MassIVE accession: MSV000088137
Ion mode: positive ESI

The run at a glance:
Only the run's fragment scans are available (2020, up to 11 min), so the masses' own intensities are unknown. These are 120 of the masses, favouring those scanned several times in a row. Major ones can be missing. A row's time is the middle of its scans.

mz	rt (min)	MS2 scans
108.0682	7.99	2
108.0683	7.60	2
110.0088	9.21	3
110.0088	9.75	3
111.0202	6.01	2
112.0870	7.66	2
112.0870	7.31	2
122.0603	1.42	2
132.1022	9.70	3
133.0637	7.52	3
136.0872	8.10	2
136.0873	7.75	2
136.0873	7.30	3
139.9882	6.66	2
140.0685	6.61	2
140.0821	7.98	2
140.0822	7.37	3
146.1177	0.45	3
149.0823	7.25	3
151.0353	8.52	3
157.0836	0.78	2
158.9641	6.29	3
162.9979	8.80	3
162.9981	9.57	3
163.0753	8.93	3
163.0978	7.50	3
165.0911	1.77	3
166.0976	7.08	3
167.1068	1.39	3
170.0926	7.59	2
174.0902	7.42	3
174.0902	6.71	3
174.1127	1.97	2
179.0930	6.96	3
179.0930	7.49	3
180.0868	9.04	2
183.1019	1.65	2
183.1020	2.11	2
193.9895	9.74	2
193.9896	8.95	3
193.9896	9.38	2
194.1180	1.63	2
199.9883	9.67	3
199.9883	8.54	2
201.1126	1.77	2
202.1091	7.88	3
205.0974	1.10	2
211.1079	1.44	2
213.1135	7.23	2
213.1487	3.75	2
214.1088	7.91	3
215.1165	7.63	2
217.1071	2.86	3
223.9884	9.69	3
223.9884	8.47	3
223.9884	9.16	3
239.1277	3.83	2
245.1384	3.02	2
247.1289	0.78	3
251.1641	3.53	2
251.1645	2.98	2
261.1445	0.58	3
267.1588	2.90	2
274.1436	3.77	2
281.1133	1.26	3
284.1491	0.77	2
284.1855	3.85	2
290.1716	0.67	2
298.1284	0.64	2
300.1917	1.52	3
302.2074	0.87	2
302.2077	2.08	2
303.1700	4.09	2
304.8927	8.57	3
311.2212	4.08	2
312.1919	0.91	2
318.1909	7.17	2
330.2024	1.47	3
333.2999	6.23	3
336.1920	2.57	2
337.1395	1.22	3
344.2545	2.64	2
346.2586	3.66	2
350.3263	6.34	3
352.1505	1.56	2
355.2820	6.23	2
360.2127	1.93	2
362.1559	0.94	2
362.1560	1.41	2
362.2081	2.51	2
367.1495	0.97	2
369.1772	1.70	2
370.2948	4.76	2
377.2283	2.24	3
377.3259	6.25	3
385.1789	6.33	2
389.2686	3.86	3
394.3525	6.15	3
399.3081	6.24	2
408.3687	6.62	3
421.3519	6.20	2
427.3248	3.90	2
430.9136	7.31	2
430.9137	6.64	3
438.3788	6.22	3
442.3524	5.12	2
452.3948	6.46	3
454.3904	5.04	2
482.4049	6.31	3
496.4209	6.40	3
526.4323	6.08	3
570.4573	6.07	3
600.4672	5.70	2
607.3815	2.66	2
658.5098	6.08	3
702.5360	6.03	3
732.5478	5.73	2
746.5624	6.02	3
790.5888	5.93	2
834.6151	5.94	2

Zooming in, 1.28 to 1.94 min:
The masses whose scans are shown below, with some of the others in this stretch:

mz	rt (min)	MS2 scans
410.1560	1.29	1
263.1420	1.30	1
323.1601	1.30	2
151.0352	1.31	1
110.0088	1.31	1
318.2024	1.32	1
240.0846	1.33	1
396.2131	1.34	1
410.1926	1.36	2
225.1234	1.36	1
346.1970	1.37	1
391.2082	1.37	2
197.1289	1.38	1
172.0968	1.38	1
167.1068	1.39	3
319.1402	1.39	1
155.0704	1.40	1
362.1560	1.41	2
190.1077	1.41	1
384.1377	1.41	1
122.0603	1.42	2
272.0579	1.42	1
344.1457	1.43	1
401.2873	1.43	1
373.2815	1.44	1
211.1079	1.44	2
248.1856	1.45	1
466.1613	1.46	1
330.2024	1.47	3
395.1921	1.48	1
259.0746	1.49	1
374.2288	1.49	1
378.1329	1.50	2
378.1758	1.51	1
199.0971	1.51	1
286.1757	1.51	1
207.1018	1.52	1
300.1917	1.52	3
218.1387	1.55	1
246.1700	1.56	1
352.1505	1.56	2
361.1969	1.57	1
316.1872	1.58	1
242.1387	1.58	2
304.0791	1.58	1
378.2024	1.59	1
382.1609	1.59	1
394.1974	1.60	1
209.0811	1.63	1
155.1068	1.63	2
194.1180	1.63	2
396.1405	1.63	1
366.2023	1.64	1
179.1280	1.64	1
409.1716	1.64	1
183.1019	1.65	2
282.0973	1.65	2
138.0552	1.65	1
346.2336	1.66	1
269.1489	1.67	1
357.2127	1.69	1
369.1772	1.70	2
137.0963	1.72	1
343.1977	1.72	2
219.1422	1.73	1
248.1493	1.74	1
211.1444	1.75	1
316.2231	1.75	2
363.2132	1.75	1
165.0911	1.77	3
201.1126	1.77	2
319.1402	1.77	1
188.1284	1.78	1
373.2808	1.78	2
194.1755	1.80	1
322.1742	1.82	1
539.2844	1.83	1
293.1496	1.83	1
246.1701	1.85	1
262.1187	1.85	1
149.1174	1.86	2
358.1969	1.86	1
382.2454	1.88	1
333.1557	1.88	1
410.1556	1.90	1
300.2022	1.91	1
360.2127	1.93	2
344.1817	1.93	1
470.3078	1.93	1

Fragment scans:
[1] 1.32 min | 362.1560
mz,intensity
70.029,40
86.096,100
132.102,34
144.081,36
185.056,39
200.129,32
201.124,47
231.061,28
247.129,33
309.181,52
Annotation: Ion C14H24N3O8+, likely [M+H]+ of C14H23N3O8; structure open.
Chance of each structure for C14H23N3O8 [M+H]+: 0.12 Asp-Asp-Ile, CCC(C)C(NC(=O)C(CC(=O)O)NC(=O)C(N)CC(=O)O)C(=O)O | 0.11 Asp-Asp-Leu, CC(C)CC(NC(=O)C(CC(=O)O)NC(=O)C(N)CC(=O)O)C(=O)O | 0.77 other
Peak assignments: 70.029 C3H4NO+ | 86.096 C5H12N+ | 132.102 C6H14NO2+ | 144.081 C10H10N+ | 185.056 C7H9N2O4+ | 200.129 C10H18NO3+ | 201.124 C9H17N2O3+ | 231.061 C8H11N2O6+ | 247.129 C10H19N2O5+

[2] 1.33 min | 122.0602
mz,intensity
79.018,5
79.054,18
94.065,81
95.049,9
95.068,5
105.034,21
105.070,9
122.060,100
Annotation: The ion is C7H8NO+.
Peak assignments: 79.018 C5H3O+ loss of C2H5N | 79.054 C6H7+ loss of HNCO | 94.065 C6H8N+ loss of CO | 95.049 C6H7O+ loss of HCN | 105.034 C7H5O+ loss of NH3 | 122.060 C7H8NO+ (precursor)

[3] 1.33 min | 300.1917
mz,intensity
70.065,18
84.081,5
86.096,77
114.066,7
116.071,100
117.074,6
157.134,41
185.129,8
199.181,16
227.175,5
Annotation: Ion C14H26N3O4+, likely [M+H]+ of C14H25N3O4; structure open.
Chance of each structure for C14H25N3O4 [M+H]+: 0.34 Ala-Ile-Pro, CCC(C)C(NC(=O)C(C)N)C(=O)N1CCCC1C(=O)O | 0.09 Ala-Leu-Pro, CC(C)CC(NC(=O)C(C)N)C(=O)N1CCCC1C(=O)O | 0.04 Leu-Ala-Pro, CC(C)CC(N)C(=O)NC(C)C(=O)N1CCCC1C(=O)O | 0.53 other
Peak assignments: 70.065 C4H8N+ | 84.081 C5H10N+ | 86.096 C5H12N+ | 114.066 C4H8N3O+ | 116.071 C5H10NO2+ | 157.134 C8H17N2O+ | 185.129 C9H17N2O2+ | 199.181 C11H23N2O+ | 227.175 C12H23N2O2+ loss of C2H3NO2

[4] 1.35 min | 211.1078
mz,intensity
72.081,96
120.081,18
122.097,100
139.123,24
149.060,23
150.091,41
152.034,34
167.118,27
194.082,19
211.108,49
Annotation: Ion C10H15N2O3+, likely [M+H]+ of C10H14N2O3; structure open.
Chance of each structure for C10H14N2O3 [M+H]+: 0.12 NCCCCn1c(C=O)ccc1C(=O)O (in silico) | 0.88 other
Peak assignments: 72.081 C4H10N+ | 120.081 C8H10N+ loss of C2H5NO3 | 122.097 C8H12N+ loss of C2H3NO3 | 139.123 C8H15N2+ loss of C2O3 | 149.060 C9H9O2+ loss of CH6N2O | 150.091 C9H12NO+ loss of CH3NO2 | 152.034 C7H6NO3+ loss of C3H9N | 167.118 C9H15N2O+ loss of CO2 | 194.082 C10H12NO3+ loss of NH3 | 211.108 C10H15N2O3+ (precursor)

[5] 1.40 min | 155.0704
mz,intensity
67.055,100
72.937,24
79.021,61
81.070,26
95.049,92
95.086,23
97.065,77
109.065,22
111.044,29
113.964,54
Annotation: The ion is C8H11O3+.
Peak assignments: 67.055 C5H7+ loss of C3H4O3 | 81.070 C6H9+ loss of C2H2O3 | 95.049 C6H7O+ loss of C2H4O2 | 97.065 C6H9O+ loss of C2H2O2 | 109.065 C7H9O+ loss of CH2O2 | 111.044 C6H7O2+ loss of C2H4O

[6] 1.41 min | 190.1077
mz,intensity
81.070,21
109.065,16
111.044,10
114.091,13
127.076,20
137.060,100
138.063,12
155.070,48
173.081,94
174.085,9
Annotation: The ion is C8H16NO4+.
Peak assignments: 81.070 C6H9+ | 109.065 C7H9O+ | 111.044 C6H7O2+ | 127.076 C7H11O2+ loss of CH5NO2 | 137.060 C8H9O2+ loss of 2 H2O + NH3 | 155.070 C8H11O3+ loss of H2O + NH3 | 173.081 C8H13O4+ loss of NH3

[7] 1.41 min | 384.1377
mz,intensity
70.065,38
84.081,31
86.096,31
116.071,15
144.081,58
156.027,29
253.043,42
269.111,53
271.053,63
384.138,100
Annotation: Appears at about the same time as scan 1, and the two masses fit one molecule, C14H23N3O8, as [M+H]+ there and [M+Na]+ here. The ion is then C14H23N3NaO8+.
Peak assignments: 70.065 C4H8N+ | 84.081 C5H10N+ | 86.096 C5H12N+ | 116.071 C5H10NO2+ | 144.081 C10H10N+ | 156.027 C4H7NNaO4+ | 253.043 C8H10N2NaO6+ | 269.111 C10H18N2NaO5+ | 271.053 C8H12N2NaO7+ | 384.138 C14H23N3NaO8+ (precursor)

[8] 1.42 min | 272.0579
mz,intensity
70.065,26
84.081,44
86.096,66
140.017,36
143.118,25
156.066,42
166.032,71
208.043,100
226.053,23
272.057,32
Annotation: Ion C11H14NO5S+, likely [M+H]+ of C11H13NO5S; structure open. A better scan would help confirm this.
Chance of each structure for C11H13NO5S [M+H]+: 0.16 CC(=O)Nc1ccc(O)c(SCC(O)C(=O)O)c1 (in silico) | 0.84 other
Peak assignments: 70.065 C4H8N+ | 84.081 C5H10N+ | 140.017 C6H6NOS+ | 156.066 C7H10NO3+ | 166.032 C8H8NOS+ | 208.043 C10H10NO2S+ loss of CH2O2 + H2O | 226.053 C10H12NO3S+ loss of CH2O2 | 272.057 C11H14NO5S+ (precursor)

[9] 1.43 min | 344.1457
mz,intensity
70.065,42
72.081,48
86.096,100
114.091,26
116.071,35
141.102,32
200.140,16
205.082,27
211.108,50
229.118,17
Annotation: Tentative composition C14H22N3O7+.
Peak assignments: 70.065 C4H8N+ | 72.081 C4H10N+ | 86.096 C5H12N+ | 114.091 C6H12NO+ | 116.071 C5H10NO2+ | 141.102 C7H13N2O+ | 200.140 C9H18N3O2+ | 205.082 C7H13N2O5+ | 211.108 C10H15N2O3+ | 229.118 C10H17N2O4+

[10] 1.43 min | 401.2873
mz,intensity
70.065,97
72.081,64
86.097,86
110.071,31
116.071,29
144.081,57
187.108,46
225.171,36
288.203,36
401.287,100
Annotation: Tentatively Ile-Arg-Leu, CCC(C)C(N)C(=O)NC(CCCN=C(N)N)C(=O)NC(CC(C)C)C(=O)O or a related isomer (C18H36N6O4, [M+H]+).
Peak assignments: 70.065 C4H8N+ | 72.081 C4H10N+ | 86.097 C5H12N+ | 110.071 C5H8N3+ | 116.071 C5H10NO2+ | 144.081 C10H10N+ | 187.108 C8H15N2O3+ | 225.171 C11H21N4O+ | 288.203 C12H26N5O3+ | 401.287 C18H37N6O4+ (precursor)

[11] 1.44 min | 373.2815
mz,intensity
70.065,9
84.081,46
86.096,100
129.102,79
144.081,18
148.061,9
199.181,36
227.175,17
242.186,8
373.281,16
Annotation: Ion C18H37N4O4+, likely [M+H]+ of C18H36N4O4; structure open.
Chance of each structure for C18H36N4O4 [M+H]+: 0.08 Lys-Leu-Leu, CC(C)CC(NC(=O)C(CC(C)C)NC(=O)C(N)CCCCN)C(=O)O | 0.04 Lys-Leu-Ile, CCC(C)C(NC(=O)C(CC(C)C)NC(=O)C(N)CCCCN)C(=O)O | 0.04 Lys-Ile-Leu, CCC(C)C(NC(=O)C(N)CCCCN)C(=O)NC(CC(C)C)C(=O)O | 0.04 Lys-Ile-Ile, CCC(C)C(NC(=O)C(NC(=O)C(N)CCCCN)C(C)CC)C(=O)O | 0.80 other
Peak assignments: 70.065 C4H8N+ | 84.081 C5H10N+ | 86.096 C5H12N+ | 129.102 C6H13N2O+ | 144.081 C10H10N+ | 148.061 C5H10NO4+ | 199.181 C11H23N2O+ | 227.175 C12H23N2O2+ | 242.186 C12H24N3O2+ | 373.281 C18H37N4O4+ (precursor)

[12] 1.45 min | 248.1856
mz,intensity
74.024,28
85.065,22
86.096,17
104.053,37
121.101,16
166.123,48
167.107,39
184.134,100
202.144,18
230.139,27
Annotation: The ion is C12H26NO4+.
Peak assignments: 74.024 C2H4NO2+ | 85.065 C5H9O+ | 86.096 C5H12N+ | 121.101 C9H13+ | 166.123 C10H16NO+ | 167.107 C10H15O2+ | 184.134 C10H18NO2+ | 202.144 C10H20NO3+ loss of C2H6O

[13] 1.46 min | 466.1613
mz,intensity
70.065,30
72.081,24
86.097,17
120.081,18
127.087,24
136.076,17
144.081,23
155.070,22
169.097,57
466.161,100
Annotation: Candidate ion formulas, none certain: C24H24N3O7+, score 0.32. Small ions: 169.097 C8H13N2O2+, 155.070 C8H11O3+, 144.081 C10H10N+, 136.076 C8H10NO+, 127.087 C6H11N2O+, 120.081 C8H10N+, 86.097 C5H12N+, 72.081 C4H10N+, 70.065 C4H8N+. Often a marker: 136.076 (tyrosine immonium), 120.081 (phenylalanine immonium), 86.097 (leucine or isoleucine immonium); isomers are possible.

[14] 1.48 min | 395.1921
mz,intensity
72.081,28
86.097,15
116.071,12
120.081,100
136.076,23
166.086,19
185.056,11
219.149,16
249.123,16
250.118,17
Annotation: Candidate ion formulas, none certain: C18H27N4O6+, score 0.29. Small ions: 136.076 C8H10NO+, 120.081 C8H10N+, 116.071 C5H10NO2+, 86.097 C5H12N+, 72.081 C4H10N+. Often a marker: 136.076 (tyrosine immonium), 120.081 (phenylalanine immonium); isomers are possible.

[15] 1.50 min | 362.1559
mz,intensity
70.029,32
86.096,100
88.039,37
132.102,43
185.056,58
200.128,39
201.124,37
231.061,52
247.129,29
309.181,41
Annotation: Ion C14H24N3O8+, likely [M+H]+ of C14H23N3O8; structure open.
Chance of each structure for C14H23N3O8 [M+H]+: 0.11 Asp-Asp-Ile, CCC(C)C(NC(=O)C(CC(=O)O)NC(=O)C(N)CC(=O)O)C(=O)O | 0.10 Asp-Asp-Leu, CC(C)CC(NC(=O)C(CC(=O)O)NC(=O)C(N)CC(=O)O)C(=O)O | 0.79 other
Peak assignments: 70.029 C3H4NO+ | 86.096 C5H12N+ | 88.039 C3H6NO2+ | 132.102 C6H14NO2+ | 185.056 C7H9N2O4+ | 200.128 C10H18NO3+ | 201.124 C9H17N2O3+ | 231.061 C8H11N2O6+ | 247.129 C10H19N2O5+

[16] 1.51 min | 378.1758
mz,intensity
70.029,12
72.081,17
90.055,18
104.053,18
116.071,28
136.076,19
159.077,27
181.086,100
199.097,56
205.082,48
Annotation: Tentative composition C16H28NO9+.
Peak assignments: 181.086 C10H13O3+ | 199.097 C10H15O4+

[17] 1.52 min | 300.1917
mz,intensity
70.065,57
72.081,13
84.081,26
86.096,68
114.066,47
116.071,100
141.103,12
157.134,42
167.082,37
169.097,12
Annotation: Ion C14H26N3O4+, likely [M+H]+ of C14H25N3O4; structure open. Class: Carboxylic acids and derivatives.
Chance of each structure for C14H25N3O4 [M+H]+: 0.50 Ala-Ile-Pro, CCC(C)C(NC(=O)C(C)N)C(=O)N1CCCC1C(=O)O | 0.04 Ala-Leu-Pro, CC(C)CC(NC(=O)C(C)N)C(=O)N1CCCC1C(=O)O | 0.03 Leu-Ala-Pro, CC(C)CC(N)C(=O)NC(C)C(=O)N1CCCC1C(=O)O | 0.43 other
Peak assignments: 70.065 C4H8N+ | 72.081 C4H10N+ | 84.081 C5H10N+ | 86.096 C5H12N+ | 114.066 C4H8N3O+ | 116.071 C5H10NO2+ | 141.103 C7H13N2O+ | 157.134 C8H17N2O+ | 167.082 C8H11N2O2+ | 169.097 C8H13N2O2+

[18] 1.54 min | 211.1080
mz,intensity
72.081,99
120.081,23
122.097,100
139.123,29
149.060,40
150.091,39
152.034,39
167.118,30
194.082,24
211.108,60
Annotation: The ion is C10H15N2O3+.
Peak assignments: 72.081 C4H10N+ | 120.081 C8H10N+ loss of C2H5NO3 | 122.097 C8H12N+ loss of C2H3NO3 | 139.123 C8H15N2+ loss of C2O3 | 149.060 C9H9O2+ loss of CH6N2O | 150.091 C9H12NO+ loss of CH3NO2 | 152.034 C7H6NO3+ loss of C3H9N | 167.118 C9H15N2O+ loss of CO2 | 194.082 C10H12NO3+ loss of NH3 | 211.108 C10H15N2O3+ (precursor)

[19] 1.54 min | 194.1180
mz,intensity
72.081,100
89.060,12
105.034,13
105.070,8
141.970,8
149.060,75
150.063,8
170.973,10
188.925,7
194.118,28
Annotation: Ion C11H16NO2+, likely [M+H]+ of C11H15NO2; structure open. Class: Benzene and substituted derivatives.
Chance of each structure for C11H15NO2 [M+H]+: 0.40 2-(Dimethylamino)ethyl benzoate, CN(C)CCOC(=O)c1ccccc1 | 0.60 other
Peak assignments: 72.081 C4H10N+ | 105.034 C7H5O+ loss of C4H11NO | 105.070 C8H9+ loss of C3H7NO2 | 149.060 C9H9O2+ loss of C2H7N | 194.118 C11H16NO2+ (precursor)

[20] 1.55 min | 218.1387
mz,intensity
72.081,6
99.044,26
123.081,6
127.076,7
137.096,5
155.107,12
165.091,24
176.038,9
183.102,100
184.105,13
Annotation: Ion C10H20NO4+, likely [M+NH4]+ of C10H16O4; structure open.
Chance of each structure for C10H16O4 [M+NH4]+: 0.18 6,9-dioxo-decanoic acid, CC(=O)CCC(=O)CCCCC(=O)O | 0.82 other
Peak assignments: 99.044 C5H7O2+ | 123.081 C8H11O+ | 127.076 C7H11O2+ loss of C3H9NO2 | 137.096 C9H13O+ | 155.107 C9H15O2+ loss of CH5NO2 | 165.091 C10H13O2+ loss of 2 H2O + NH3 | 183.102 C10H15O3+ loss of H2O + NH3

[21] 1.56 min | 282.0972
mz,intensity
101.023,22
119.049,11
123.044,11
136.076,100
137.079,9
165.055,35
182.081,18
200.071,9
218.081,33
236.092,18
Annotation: Likely O=C(O)CCC(=O)NC(Cc1ccc(O)cc1)C(=O)O (C13H15NO6, [M+H]+).
Chance of each structure for C13H15NO6 [M+H]+: 0.74 O=C(O)CCC(=O)NC(Cc1ccc(O)cc1)C(=O)O | 0.26 other
Peak assignments: 101.023 C4H5O3+ | 119.049 C8H7O+ | 123.044 C7H7O2+ | 136.076 C8H10NO+ tyrosine immonium | 165.055 C9H9O3+ | 182.081 C9H12NO3+ | 200.071 C12H10NO2+ | 218.081 C12H12NO3+ loss of CH2O2 + H2O | 236.092 C12H14NO4+ loss of CH2O2

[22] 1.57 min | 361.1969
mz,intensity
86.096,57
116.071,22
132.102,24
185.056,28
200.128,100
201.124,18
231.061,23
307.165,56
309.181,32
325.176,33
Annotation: Ion C16H29N2O7+, likely [M+H]+ of C16H28N2O7; structure open.
Peak assignments: 86.096 C5H12N+ | 116.071 C5H10NO2+ | 132.102 C6H14NO2+ | 185.056 C7H9N2O4+ | 200.128 C10H18NO3+ | 201.124 C9H17N2O3+ | 231.061 C8H11N2O6+ | 307.165 C16H23N2O4+ loss of 3 H2O | 325.176 C16H25N2O5+ loss of 2 H2O

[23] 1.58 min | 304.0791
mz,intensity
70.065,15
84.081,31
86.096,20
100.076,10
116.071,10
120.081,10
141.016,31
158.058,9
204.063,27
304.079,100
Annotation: Elutes with scan 21, and together they fit one molecule, C13H15NO6, as [M+H]+ there and [M+Na]+ here. So this ion is probably C13H15NNaO6+.
Peak assignments: 70.065 C4H8N+ | 84.081 C5H10N+ | 86.096 C5H12N+ | 100.076 C5H10NO+ | 116.071 C5H10NO2+ | 120.081 C8H10N+ | 141.016 C4H6NaO4+ | 158.058 C8H9NNaO+ | 204.063 C9H11NNaO3+ | 304.079 C13H15NNaO6+ (precursor)

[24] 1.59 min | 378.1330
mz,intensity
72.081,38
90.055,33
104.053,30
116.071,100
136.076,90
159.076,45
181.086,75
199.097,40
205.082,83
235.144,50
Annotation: Candidate ion formulas, none certain: C14H24N3O7S+, score 0.63. The first would be C14H23N3O7S as [M+H]+. Under C14H24N3O7S+: fragment formulas: 235.144 C13H19N2O2+, 205.082 C7H13N2O5+, 199.097 C10H15O4+, 181.086 C10H13O3+, 159.076 C6H11N2O3+, 136.076 C8H10NO+, 116.071 C5H10NO2+, 104.053 C4H10NS+, 90.055 C3H8NO2+, 72.081 C4H10N+.

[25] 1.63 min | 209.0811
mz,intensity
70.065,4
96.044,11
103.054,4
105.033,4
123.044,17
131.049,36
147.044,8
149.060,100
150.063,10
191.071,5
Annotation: The ion is C11H13O4+.
Peak assignments: 103.054 C8H7+ | 105.033 C7H5O+ | 123.044 C7H7O2+ loss of C4H6O2 | 131.049 C9H7O+ loss of C2H6O3 | 147.044 C9H7O2+ loss of C2H6O2 | 149.060 C9H9O2+ loss of C2H4O2 | 191.071 C11H11O3+ loss of H2O

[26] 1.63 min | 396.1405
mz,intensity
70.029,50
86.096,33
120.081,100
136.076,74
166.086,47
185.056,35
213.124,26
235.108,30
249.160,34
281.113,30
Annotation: Ion C17H22N3O8+, likely [M+H]+ of C17H21N3O8; structure open.
Chance of each structure for C17H21N3O8 [M+H]+: 0.20 NC(CC(=O)NC(CC(=O)O)C(=O)NC(Cc1ccccc1)C(=O)O)C(=O)O | 0.16 Asp-Asp-Phe, NC(CC(=O)O)C(=O)NC(CC(=O)O)C(=O)NC(Cc1ccccc1)C(=O)O | 0.64 other
Peak assignments: 70.029 C3H4NO+ | 86.096 C5H12N+ | 120.081 C8H10N+ | 136.076 C8H10NO+ | 166.086 C9H12NO2+ | 185.056 C7H9N2O4+ | 213.124 C10H17N2O3+ | 235.108 C12H15N2O3+ | 249.160 C14H21N2O2+ | 281.113 C13H17N2O5+

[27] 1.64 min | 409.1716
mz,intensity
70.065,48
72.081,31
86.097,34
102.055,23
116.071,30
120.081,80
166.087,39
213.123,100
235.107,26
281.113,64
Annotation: Ion C18H25N4O7+, likely [M+H]+ of C18H24N4O7; structure open.
Chance of each structure for C18H24N4O7 [M+H]+: 0.28 Asn-Glu-Phe, NC(=O)CC(N)C(=O)NC(CCC(=O)O)C(=O)NC(Cc1ccccc1)C(=O)O | 0.07 Glu-Asn-Phe, NC(=O)CC(NC(=O)C(N)CCC(=O)O)C(=O)NC(Cc1ccccc1)C(=O)O | 0.65 other
Peak assignments: 70.065 C4H8N+ | 72.081 C4H10N+ | 86.097 C5H12N+ | 102.055 C4H8NO2+ | 116.071 C5H10NO2+ | 120.081 C8H10N+ | 166.087 C9H12NO2+ | 213.123 C10H17N2O3+ | 235.107 C12H15N2O3+ | 281.113 C13H17N2O5+

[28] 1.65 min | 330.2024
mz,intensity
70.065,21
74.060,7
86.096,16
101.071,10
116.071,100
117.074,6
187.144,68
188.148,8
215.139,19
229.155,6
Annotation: Ion C15H28N3O5+, likely [M+H]+ of C15H27N3O5; structure open. Class: Carboxylic acids and derivatives.
Chance of each structure for C15H27N3O5 [M+H]+: 0.17 Thr-Ile-Pro, CCC(C)C(NC(=O)C(N)C(C)O)C(=O)N1CCCC1C(=O)O | 0.09 Thr-Leu-Pro, CC(C)CC(NC(=O)C(N)C(C)O)C(=O)N1CCCC1C(=O)O | 0.74 other
Peak assignments: 70.065 C4H8N+ | 74.060 C3H8NO+ | 86.096 C5H12N+ | 101.071 C4H9N2O+ | 116.071 C5H10NO2+ | 187.144 C9H19N2O2+ | 215.139 C10H19N2O3+ | 229.155 C11H21N2O3+

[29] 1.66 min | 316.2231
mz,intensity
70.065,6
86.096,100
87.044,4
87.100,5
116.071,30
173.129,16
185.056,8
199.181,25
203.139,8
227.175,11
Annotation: Ion C15H30N3O4+, likely [M+H]+ of C15H29N3O4; structure open.
Peak assignments: 70.065 C4H8N+ | 86.096 C5H12N+ | 87.044 C4H7O2+ | 116.071 C5H10NO2+ | 173.129 C8H17N2O2+ | 199.181 C11H23N2O+ | 203.139 C9H19N2O3+ | 227.175 C12H23N2O2+ loss of C3H7NO2

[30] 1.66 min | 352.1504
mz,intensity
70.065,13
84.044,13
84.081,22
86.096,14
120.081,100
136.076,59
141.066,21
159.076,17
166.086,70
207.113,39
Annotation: [M+H]+ of C16H21N3O6; probably Glu-Gly-Phe, NC(CCC(=O)O)C(=O)NCC(=O)NC(Cc1ccccc1)C(=O)O or a near isomer.
Peak assignments: 70.065 C4H8N+ | 84.044 C4H6NO+ | 84.081 C5H10N+ | 86.096 C5H12N+ | 120.081 C8H10N+ | 136.076 C8H10NO+ | 141.066 C6H9N2O2+ | 159.076 C6H11N2O3+ | 166.086 C9H12NO2+ | 207.113 C11H15N2O2+

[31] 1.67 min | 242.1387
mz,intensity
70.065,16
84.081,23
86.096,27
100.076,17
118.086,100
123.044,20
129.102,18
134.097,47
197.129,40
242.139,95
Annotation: Tentative composition C12H20NO4+.
Chance of each structure for C12H19NO4 [M+H]+: 0.15 3-[2-(2-methoxyphenoxy)ethylamino]propane-1,2-diol, COc1ccccc1OCCNCC(O)CO | 0.04 Cc1ccc(C(=O)CCN(CCO)CCO)o1 | 0.81 other
Peak assignments: 70.065 C4H8N+ | 84.081 C5H10N+ | 86.096 C5H12N+ | 100.076 C5H10NO+ | 118.086 C5H12NO2+ | 123.044 C7H7O2+ | 134.097 C9H12N+ | 242.139 C12H20NO4+ (precursor)

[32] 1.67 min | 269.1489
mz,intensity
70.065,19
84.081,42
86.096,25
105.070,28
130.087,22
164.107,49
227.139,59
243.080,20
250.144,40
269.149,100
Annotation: Candidate ion formulas, none certain: C13H21N2O4+, score 0.61. The first would be C13H20N2O4 as [M+H]+. Under C13H21N2O4+: fragments: 227.139 C11H19N2O3+, 164.107 C10H14NO+, 130.087 C6H12NO2+, 105.070 C8H9+, 86.096 C5H12N+, 84.081 C5H10N+, 70.065 C4H8N+. Mass differences fit C2H2O to 227.139.

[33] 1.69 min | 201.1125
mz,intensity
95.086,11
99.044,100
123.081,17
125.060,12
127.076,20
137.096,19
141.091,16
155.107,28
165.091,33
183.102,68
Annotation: The ion is C10H17O4+.
Peak assignments: 95.086 C7H11+ | 99.044 C5H7O2+ | 123.081 C8H11O+ loss of C2H6O3 | 125.060 C7H9O2+ loss of C3H8O2 | 127.076 C7H11O2+ loss of C3H6O2 | 137.096 C9H13O+ loss of CH2O2 + H2O | 141.091 C8H13O2+ loss of C2H4O2 | 155.107 C9H15O2+ loss of CH2O2 | 165.091 C10H13O2+ loss of 2 H2O | 183.102 C10H15O3+ loss of H2O

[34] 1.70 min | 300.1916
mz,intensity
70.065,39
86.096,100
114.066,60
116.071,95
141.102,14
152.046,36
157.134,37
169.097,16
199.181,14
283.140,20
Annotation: Ion C14H26N3O4+, likely [M+H]+ of C14H25N3O4; structure open.
Chance of each structure for C14H25N3O4 [M+H]+: 0.34 Ala-Ile-Pro, CCC(C)C(NC(=O)C(C)N)C(=O)N1CCCC1C(=O)O | 0.09 Ala-Leu-Pro, CC(C)CC(NC(=O)C(C)N)C(=O)N1CCCC1C(=O)O | 0.04 Leu-Ala-Pro, CC(C)CC(N)C(=O)NC(C)C(=O)N1CCCC1C(=O)O | 0.53 other
Peak assignments: 70.065 C4H8N+ | 86.096 C5H12N+ | 114.066 C4H8N3O+ | 116.071 C5H10NO2+ | 141.102 C7H13N2O+ | 152.046 C6H6N3O2+ | 157.134 C8H17N2O+ | 169.097 C8H13N2O2+ | 199.181 C11H23N2O+

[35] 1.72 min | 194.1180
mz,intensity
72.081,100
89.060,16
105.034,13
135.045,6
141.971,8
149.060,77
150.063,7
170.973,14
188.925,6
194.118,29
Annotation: The ion is C11H16NO2+. Class: Benzene and substituted derivatives. May be an in-source fragment.
Peak assignments: 72.081 C4H10N+ | 105.034 C7H5O+ loss of C4H11NO | 135.045 C8H7O2+ loss of C3H9N | 149.060 C9H9O2+ loss of C2H7N | 194.118 C11H16NO2+ (precursor)

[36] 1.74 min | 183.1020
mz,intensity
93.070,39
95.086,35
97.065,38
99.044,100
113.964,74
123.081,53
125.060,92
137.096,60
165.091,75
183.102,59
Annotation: The ion is C10H15O3+.
Peak assignments: 93.070 C7H9+ loss of C3H6O3 | 95.086 C7H11+ loss of C3H4O3 | 97.065 C6H9O+ loss of C4H6O2 | 99.044 C5H7O2+ loss of C5H8O | 123.081 C8H11O+ loss of C2H4O2 | 125.060 C7H9O2+ loss of C3H6O | 137.096 C9H13O+ loss of CH2O2 | 165.091 C10H13O2+ loss of H2O | 183.102 C10H15O3+ (precursor)

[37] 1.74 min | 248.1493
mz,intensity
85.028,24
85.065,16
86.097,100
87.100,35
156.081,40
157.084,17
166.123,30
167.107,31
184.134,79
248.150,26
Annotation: Ion C11H22NO5+, likely [M+H]+ of C11H21NO5; structure open. Class: Carboxylic acids and derivatives.
Peak assignments: 85.028 C4H5O2+ | 85.065 C5H9O+ | 86.097 C5H12N+ | 166.123 C10H16NO+ | 167.107 C10H15O2+ | 184.134 C10H18NO2+ loss of CH2O2 + H2O | 248.150 C11H22NO5+ (precursor)

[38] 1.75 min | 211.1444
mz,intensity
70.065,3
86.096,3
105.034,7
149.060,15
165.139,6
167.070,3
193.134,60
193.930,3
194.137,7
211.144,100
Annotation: The ion is C11H19N2O2+.
Peak assignments: 70.065 C4H8N+ | 86.096 C5H12N+ | 105.034 C7H5O+ | 165.139 C10H17N2+ loss of CH2O2 | 193.134 C11H17N2O+ loss of H2O | 211.144 C11H19N2O2+ (precursor)

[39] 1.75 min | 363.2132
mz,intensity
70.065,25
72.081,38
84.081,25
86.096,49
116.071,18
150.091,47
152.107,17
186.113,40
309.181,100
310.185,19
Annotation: Ion C16H31N2O7+, likely [M+H]+ of C16H30N2O7; structure open.
Peak assignments: 70.065 C4H8N+ | 72.081 C4H10N+ | 84.081 C5H10N+ | 86.096 C5H12N+ | 116.071 C5H10NO2+ | 150.091 C9H12NO+ | 152.107 C9H14NO+ | 186.113 C9H16NO3+ | 309.181 C16H25N2O4+ loss of 3 H2O

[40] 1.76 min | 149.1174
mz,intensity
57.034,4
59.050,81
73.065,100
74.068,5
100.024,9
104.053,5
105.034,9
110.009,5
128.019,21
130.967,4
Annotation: Ion C7H17O3+, likely [M+H]+ of C7H16O3; structure open. Class: Organooxygen compounds.
Peak assignments: 57.034 C3H5O+ | 59.050 C3H7O+ loss of C4H10O2 | 73.065 C4H9O+ loss of C3H8O2

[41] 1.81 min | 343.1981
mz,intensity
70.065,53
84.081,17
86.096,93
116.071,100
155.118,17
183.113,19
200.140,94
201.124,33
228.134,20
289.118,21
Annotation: Ion C15H27N4O5+, likely [M+H]+ of C15H26N4O5; structure open.
Chance of each structure for C15H26N4O5 [M+H]+: 0.11 Asn-Ile-Pro, CCC(C)C(NC(=O)C(N)CC(N)=O)C(=O)N1CCCC1C(=O)O | 0.06 Asn-Leu-Pro, CC(C)CC(NC(=O)C(N)CC(N)=O)C(=O)N1CCCC1C(=O)O | 0.83 other
Peak assignments: 70.065 C4H8N+ | 84.081 C5H10N+ | 86.096 C5H12N+ | 116.071 C5H10NO2+ | 155.118 C8H15N2O+ | 183.113 C9H15N2O2+ | 200.140 C9H18N3O2+ | 201.124 C9H17N2O3+ | 228.134 C10H18N3O3+

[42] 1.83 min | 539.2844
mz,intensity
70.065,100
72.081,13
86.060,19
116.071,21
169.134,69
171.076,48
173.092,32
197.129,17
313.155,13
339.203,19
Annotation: Small ions: 173.092 C7H13N2O3+, 171.076 C7H11N2O3+, 169.134 C9H17N2O+, 116.071 C5H10NO2+, 86.060 C4H8NO+, 72.081 C4H10N+, 70.065 C4H8N+. Often a marker: 70.065 (proline immonium); isomers are possible.

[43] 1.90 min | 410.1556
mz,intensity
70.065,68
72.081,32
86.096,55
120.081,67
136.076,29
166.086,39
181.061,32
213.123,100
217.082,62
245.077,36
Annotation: Tentatively Asp-Glu-Phe, NC(CC(=O)O)C(=O)NC(CCC(=O)O)C(=O)NC(Cc1ccccc1)C(=O)O or a related isomer (C18H23N3O8, [M+H]+).
Chance of each structure for C18H23N3O8 [M+H]+: 0.38 Asp-Glu-Phe, NC(CC(=O)O)C(=O)NC(CCC(=O)O)C(=O)NC(Cc1ccccc1)C(=O)O | 0.12 Glu-Asp-Phe, NC(CCC(=O)O)C(=O)NC(CC(=O)O)C(=O)NC(Cc1ccccc1)C(=O)O | 0.50 other
Peak assignments: 70.065 C4H8N+ | 72.081 C4H10N+ | 86.096 C5H12N+ | 120.081 C8H10N+ | 136.076 C8H10NO+ | 166.086 C9H12NO2+ | 181.061 C8H9N2O3+ | 213.123 C10H17N2O3+ | 217.082 C8H13N2O5+ | 245.077 C9H13N2O6+

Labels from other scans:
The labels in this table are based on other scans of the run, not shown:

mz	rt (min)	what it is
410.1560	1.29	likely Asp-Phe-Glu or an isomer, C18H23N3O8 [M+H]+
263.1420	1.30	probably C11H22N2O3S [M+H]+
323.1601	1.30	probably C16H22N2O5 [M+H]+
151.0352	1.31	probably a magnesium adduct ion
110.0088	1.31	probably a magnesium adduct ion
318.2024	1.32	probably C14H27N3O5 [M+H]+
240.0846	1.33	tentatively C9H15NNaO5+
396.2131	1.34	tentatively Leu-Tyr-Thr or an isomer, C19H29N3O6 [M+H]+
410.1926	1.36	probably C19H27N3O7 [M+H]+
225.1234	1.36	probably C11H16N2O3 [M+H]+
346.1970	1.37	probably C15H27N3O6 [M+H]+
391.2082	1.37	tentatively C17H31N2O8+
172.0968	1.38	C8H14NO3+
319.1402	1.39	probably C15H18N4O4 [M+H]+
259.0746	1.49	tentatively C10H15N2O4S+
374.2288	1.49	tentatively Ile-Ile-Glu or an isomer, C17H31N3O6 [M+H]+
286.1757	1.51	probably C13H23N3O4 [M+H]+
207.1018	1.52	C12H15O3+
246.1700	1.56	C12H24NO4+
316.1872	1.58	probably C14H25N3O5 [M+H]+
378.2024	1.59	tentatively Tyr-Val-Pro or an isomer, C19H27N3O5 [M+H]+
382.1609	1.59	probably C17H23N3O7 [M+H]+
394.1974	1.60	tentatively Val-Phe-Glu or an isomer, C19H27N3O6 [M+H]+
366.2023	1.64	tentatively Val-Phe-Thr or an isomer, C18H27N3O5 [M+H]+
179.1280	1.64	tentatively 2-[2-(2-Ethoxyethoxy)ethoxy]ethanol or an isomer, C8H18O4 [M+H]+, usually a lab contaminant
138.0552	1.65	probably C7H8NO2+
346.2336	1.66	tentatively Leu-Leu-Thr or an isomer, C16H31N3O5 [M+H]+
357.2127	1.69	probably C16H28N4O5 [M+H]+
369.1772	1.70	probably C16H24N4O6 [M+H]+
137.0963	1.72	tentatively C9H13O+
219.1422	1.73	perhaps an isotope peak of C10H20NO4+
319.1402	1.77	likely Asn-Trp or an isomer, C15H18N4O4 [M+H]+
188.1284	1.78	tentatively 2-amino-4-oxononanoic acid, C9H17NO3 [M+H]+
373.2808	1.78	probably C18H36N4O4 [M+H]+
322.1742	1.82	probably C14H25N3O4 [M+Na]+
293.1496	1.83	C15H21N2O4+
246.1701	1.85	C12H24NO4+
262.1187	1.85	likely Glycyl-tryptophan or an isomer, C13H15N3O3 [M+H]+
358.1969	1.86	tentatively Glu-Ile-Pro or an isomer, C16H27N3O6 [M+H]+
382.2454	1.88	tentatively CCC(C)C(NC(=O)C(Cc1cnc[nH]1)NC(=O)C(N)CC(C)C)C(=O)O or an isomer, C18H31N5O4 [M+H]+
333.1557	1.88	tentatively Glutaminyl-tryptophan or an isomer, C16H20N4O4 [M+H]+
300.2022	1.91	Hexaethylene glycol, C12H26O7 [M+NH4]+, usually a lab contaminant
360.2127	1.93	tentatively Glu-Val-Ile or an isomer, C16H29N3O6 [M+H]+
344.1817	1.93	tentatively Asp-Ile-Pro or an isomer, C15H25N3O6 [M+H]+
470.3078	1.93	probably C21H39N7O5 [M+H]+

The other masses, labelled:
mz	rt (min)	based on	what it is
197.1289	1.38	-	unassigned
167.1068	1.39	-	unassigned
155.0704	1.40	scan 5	C8H11O3+
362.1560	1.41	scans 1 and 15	probably C14H23N3O8 [M+H]+
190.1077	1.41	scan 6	C8H16NO4+
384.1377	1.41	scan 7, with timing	probably [M+Na]+ of the molecule that gives 362.1560 (C14H23N3O8)
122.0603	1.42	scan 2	C7H8NO+
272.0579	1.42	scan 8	probably C11H13NO5S [M+H]+
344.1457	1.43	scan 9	tentatively C14H22N3O7+
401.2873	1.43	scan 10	tentatively Ile-Arg-Leu or an isomer, C18H36N6O4 [M+H]+
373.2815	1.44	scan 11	probably C18H36N4O4 [M+H]+
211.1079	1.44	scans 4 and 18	probably C10H14N2O3 [M+H]+
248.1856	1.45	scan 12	C12H26NO4+
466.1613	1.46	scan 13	unassigned
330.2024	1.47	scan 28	probably C15H27N3O5 [M+H]+
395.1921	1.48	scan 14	unassigned
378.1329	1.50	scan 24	unassigned
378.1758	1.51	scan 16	tentatively C16H28NO9+
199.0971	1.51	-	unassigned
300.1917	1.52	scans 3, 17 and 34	probably C14H25N3O4 [M+H]+
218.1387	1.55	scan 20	probably C10H16O4 [M+NH4]+
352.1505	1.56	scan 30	likely Glu-Gly-Phe or an isomer, C16H21N3O6 [M+H]+
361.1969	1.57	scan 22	probably C16H28N2O7 [M+H]+
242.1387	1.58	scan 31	tentatively C12H20NO4+
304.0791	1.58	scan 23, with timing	probably [M+Na]+ of the molecule that gives 282.0973 (likely O=C(O)CCC(=O)NC(Cc1ccc(O)cc1)C(=O)O)
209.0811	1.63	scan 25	C11H13O4+
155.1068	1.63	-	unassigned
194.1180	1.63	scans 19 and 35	probably C11H15NO2 [M+H]+
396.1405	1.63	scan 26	probably C17H21N3O8 [M+H]+
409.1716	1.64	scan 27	probably C18H24N4O7 [M+H]+
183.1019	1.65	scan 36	C10H15O3+
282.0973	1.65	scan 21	likely O=C(O)CCC(=O)NC(Cc1ccc(O)cc1)C(=O)O, C13H15NO6 [M+H]+
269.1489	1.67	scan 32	unassigned
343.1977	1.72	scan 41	probably C15H26N4O5 [M+H]+
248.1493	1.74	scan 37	probably C11H21NO5 [M+H]+
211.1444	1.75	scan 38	C11H19N2O2+
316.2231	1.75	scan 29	probably C15H29N3O4 [M+H]+
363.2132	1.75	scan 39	probably C16H30N2O7 [M+H]+
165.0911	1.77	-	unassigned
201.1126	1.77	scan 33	C10H17O4+
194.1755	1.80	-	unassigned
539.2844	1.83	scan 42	unassigned
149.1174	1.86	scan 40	probably C7H16O3 [M+H]+
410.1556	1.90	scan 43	tentatively Asp-Glu-Phe or an isomer, C18H23N3O8 [M+H]+

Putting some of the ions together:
- At 1.41 min, 2 masses probably come from one molecule, C14H23N3O8: 362.1560 [M+H]+ and 384.1377 [M+Na]+.
- At 1.65 min, 2 masses probably come from one molecule, likely O=C(O)CCC(=O)NC(Cc1ccc(O)cc1)C(=O)O (C13H15NO6): 282.0973 [M+H]+ and 304.0791 [M+Na]+.